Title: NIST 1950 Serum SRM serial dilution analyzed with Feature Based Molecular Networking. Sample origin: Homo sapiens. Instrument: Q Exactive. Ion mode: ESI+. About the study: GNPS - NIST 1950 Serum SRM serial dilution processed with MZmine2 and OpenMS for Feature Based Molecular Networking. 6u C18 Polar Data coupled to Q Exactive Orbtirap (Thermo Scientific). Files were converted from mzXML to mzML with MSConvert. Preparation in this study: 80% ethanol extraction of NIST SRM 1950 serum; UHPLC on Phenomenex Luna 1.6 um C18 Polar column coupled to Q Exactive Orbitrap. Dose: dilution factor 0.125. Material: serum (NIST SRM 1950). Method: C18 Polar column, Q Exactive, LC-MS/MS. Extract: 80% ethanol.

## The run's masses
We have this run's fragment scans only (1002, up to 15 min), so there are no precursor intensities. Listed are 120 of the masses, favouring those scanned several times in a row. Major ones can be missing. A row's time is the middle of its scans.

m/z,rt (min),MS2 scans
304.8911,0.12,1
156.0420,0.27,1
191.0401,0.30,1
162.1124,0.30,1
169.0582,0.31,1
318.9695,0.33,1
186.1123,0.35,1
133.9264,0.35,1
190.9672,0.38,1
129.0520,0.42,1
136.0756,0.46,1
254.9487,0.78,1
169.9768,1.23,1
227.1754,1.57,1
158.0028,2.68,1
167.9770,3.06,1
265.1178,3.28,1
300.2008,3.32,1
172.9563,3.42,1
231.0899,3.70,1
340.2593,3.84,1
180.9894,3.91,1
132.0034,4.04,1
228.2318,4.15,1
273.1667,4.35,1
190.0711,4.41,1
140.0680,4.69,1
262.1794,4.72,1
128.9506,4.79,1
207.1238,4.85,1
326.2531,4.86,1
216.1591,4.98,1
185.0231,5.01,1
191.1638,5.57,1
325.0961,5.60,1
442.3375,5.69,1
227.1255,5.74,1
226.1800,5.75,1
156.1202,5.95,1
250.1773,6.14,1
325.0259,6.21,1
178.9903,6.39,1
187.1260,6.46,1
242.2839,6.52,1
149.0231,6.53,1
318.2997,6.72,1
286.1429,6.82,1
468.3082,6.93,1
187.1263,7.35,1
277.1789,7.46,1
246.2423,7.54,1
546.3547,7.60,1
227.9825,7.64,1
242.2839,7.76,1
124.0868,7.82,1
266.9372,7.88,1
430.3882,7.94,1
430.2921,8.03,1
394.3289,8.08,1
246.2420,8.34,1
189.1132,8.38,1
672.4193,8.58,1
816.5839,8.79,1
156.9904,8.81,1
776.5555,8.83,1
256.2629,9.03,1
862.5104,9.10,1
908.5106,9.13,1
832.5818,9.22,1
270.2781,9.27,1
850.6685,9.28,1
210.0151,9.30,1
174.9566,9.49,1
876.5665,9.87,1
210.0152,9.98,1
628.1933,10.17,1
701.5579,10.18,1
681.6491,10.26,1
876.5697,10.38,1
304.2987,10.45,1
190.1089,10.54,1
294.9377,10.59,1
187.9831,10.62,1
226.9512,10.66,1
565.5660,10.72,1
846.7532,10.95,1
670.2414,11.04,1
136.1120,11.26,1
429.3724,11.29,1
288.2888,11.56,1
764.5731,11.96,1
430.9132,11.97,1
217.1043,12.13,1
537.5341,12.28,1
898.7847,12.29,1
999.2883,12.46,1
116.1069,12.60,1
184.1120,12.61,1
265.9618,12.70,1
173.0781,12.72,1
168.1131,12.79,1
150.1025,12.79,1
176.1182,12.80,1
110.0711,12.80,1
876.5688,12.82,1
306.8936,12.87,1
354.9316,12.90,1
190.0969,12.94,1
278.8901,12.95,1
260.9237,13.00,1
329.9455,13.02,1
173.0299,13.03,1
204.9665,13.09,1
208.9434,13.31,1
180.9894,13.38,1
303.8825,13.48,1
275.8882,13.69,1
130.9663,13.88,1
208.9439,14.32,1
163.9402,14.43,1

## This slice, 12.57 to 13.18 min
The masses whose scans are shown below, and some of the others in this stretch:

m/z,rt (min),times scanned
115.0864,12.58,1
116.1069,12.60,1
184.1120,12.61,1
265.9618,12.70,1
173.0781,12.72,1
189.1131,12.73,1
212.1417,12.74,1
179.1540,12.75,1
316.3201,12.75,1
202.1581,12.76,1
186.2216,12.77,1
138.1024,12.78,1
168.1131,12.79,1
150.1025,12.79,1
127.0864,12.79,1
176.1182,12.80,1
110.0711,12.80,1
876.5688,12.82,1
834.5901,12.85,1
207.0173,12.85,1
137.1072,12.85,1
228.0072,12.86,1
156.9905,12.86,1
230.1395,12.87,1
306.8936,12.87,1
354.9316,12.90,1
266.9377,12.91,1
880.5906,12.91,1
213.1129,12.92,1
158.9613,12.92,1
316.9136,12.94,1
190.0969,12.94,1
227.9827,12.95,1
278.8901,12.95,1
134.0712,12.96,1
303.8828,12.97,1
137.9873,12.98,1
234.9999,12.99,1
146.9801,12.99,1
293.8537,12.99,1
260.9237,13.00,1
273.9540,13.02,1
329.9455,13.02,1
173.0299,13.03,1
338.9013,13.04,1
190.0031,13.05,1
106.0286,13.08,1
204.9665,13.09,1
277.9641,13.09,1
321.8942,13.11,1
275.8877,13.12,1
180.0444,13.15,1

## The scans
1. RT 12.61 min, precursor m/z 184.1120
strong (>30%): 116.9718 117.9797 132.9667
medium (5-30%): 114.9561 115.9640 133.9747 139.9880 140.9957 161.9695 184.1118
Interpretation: Reads as inorganic or metal-containing ion. Estimated probability 0.80.

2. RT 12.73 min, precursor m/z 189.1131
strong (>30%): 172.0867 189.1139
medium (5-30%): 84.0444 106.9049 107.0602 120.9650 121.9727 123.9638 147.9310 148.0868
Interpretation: Ion formula C10H13N4+; adduct and structure open.

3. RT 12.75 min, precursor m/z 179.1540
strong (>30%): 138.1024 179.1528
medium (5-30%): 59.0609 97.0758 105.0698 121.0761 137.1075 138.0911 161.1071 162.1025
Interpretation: Ion formula probably C11H19N2+.

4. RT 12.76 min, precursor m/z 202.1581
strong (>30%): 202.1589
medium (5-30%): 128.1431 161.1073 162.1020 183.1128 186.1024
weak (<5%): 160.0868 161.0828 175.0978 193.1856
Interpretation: No formula scored well. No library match.

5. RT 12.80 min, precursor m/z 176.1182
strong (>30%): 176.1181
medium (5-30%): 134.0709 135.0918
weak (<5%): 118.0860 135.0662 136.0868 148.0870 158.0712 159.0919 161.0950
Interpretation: Ion formula probably C10H14N3+. Estimated probability 0.76.
Peak assignments: 176.1181 = C10H14N3+ precursor; 161.0950 = C9H11N3+•; 159.0919 = C10H11N2+ loss of NH3; 148.0870 = C8H10N3+ loss of C2H4; 136.0868 = C7H10N3+ loss of C3H4; 135.0918 = C8H11N2+ loss of C2H3N; 134.0709 = C7H8N3+ loss of C3H6

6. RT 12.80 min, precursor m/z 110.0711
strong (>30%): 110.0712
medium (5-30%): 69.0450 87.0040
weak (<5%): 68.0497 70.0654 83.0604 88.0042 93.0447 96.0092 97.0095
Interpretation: Ion formula C5H8N3+; adduct and structure open.

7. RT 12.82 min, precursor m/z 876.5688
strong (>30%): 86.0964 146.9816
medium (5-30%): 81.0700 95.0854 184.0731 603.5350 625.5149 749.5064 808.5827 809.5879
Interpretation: No formula scored well. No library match.

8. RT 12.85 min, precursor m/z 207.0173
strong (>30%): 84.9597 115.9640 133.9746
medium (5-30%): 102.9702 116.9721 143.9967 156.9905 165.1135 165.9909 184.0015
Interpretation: Reads as inorganic or metal-containing ion. Estimated probability 0.80.

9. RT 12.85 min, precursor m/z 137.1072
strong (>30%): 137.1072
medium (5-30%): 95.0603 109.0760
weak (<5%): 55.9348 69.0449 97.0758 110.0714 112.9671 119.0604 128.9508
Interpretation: Ion formula probably C8H13N2+.

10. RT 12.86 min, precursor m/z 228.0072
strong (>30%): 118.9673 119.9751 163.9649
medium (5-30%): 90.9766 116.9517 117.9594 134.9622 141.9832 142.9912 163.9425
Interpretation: Reads as inorganic or metal-containing ion. Estimated probability 0.80.

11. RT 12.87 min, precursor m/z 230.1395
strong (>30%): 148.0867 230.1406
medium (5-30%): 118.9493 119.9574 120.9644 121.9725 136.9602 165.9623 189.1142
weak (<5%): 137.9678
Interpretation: Ion formula probably C12H16N5+.

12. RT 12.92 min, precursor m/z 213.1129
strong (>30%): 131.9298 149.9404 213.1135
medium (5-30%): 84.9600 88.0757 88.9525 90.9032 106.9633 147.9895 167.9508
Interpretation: Reads as inorganic or metal-containing ion. Estimated probability 0.80.

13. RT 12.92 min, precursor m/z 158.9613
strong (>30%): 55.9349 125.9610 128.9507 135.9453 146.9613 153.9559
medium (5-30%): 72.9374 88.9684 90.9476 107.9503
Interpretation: Reads as salt cluster ion. Estimated probability 0.80.

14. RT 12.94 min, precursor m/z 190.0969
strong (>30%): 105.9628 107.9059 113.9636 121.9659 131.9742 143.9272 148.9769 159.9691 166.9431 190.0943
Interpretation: Reads as inorganic or metal-containing ion. Estimated probability 0.80.

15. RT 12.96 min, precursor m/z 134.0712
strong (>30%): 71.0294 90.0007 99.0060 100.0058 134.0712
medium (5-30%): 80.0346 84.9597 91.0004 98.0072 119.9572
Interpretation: Ion formula probably C7H8N3+. This spectrum alone may not be enough to confirm it. Much of the strong signal is not assigned to this ion.

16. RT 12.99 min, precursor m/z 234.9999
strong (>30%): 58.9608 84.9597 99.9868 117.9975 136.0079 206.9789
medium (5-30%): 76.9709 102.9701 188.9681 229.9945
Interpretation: Reads as inorganic or metal-containing ion. Estimated probability 0.80.

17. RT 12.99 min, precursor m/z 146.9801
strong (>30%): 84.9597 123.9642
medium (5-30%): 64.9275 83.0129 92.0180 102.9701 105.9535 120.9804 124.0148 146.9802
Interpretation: Reads as inorganic or metal-containing ion. Estimated probability 0.80.

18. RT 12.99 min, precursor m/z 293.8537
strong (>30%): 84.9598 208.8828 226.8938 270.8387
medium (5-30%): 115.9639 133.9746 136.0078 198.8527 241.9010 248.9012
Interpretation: Reads as inorganic or metal-containing ion. Estimated probability 0.80.

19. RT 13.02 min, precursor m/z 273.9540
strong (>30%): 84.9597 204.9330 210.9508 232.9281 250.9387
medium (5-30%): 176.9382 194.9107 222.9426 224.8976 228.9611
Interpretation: Reads as inorganic or metal-containing ion. Estimated probability 0.80.

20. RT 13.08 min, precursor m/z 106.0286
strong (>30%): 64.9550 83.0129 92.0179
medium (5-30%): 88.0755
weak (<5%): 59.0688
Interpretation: No formula scored well. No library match.

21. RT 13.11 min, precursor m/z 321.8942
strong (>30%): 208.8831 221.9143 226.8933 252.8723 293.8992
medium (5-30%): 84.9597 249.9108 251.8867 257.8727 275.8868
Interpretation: Reads as inorganic or metal-containing ion. Estimated probability 0.80.

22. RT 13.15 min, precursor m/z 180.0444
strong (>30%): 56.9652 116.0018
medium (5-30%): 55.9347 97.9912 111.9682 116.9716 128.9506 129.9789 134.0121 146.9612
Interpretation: Likely calcium adduct ion: CaC6H10N3O+. Estimated probability 0.94.

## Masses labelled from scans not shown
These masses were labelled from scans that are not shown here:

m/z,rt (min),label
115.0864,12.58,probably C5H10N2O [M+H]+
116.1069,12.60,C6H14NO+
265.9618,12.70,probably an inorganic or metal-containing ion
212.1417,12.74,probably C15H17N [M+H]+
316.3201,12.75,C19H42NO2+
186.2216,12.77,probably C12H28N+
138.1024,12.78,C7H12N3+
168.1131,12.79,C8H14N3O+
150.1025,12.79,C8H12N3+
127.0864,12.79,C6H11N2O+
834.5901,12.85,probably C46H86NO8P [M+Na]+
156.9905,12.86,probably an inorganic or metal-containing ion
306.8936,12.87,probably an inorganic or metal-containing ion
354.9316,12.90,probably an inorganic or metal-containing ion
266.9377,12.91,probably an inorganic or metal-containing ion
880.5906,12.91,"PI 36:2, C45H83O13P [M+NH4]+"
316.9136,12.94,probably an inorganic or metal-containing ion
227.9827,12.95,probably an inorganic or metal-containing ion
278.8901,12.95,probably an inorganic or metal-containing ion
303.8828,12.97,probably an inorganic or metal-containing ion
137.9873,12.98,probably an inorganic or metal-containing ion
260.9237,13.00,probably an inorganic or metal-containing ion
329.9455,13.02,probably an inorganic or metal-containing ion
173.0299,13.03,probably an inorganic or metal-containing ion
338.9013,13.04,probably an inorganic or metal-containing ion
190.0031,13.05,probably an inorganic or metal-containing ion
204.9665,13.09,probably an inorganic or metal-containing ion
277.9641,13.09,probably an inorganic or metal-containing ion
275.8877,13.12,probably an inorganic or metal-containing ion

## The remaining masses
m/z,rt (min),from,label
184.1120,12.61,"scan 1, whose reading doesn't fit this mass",unknown
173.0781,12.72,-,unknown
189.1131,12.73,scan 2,probably C10H13N4+
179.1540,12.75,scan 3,tentatively C11H19N2+
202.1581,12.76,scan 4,unknown
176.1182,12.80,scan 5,tentatively C10H14N3+
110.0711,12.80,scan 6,probably C5H8N3+
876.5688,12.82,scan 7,unknown
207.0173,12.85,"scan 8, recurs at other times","probably an inorganic or metal-containing ion (perhaps background, or a peak's tail)"
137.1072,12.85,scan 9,tentatively C8H13N2+
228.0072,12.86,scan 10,probably an inorganic or metal-containing ion
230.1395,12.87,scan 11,tentatively C12H16N5+
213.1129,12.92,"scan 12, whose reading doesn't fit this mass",unknown
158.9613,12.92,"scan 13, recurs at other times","probably a salt cluster ion (perhaps background, or a peak's tail)"
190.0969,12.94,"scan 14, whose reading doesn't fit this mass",unknown
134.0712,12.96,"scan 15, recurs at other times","tentatively C7H8N3+ (the spectrum may be mixed) (perhaps background, or a peak's tail)"
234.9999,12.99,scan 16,probably an inorganic or metal-containing ion
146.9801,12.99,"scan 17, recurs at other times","probably an inorganic or metal-containing ion (perhaps background, or a peak's tail)"
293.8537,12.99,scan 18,probably an inorganic or metal-containing ion
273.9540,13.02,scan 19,probably an inorganic or metal-containing ion
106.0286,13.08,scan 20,unknown
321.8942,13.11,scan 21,probably an inorganic or metal-containing ion
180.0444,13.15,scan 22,probably a calcium adduct ion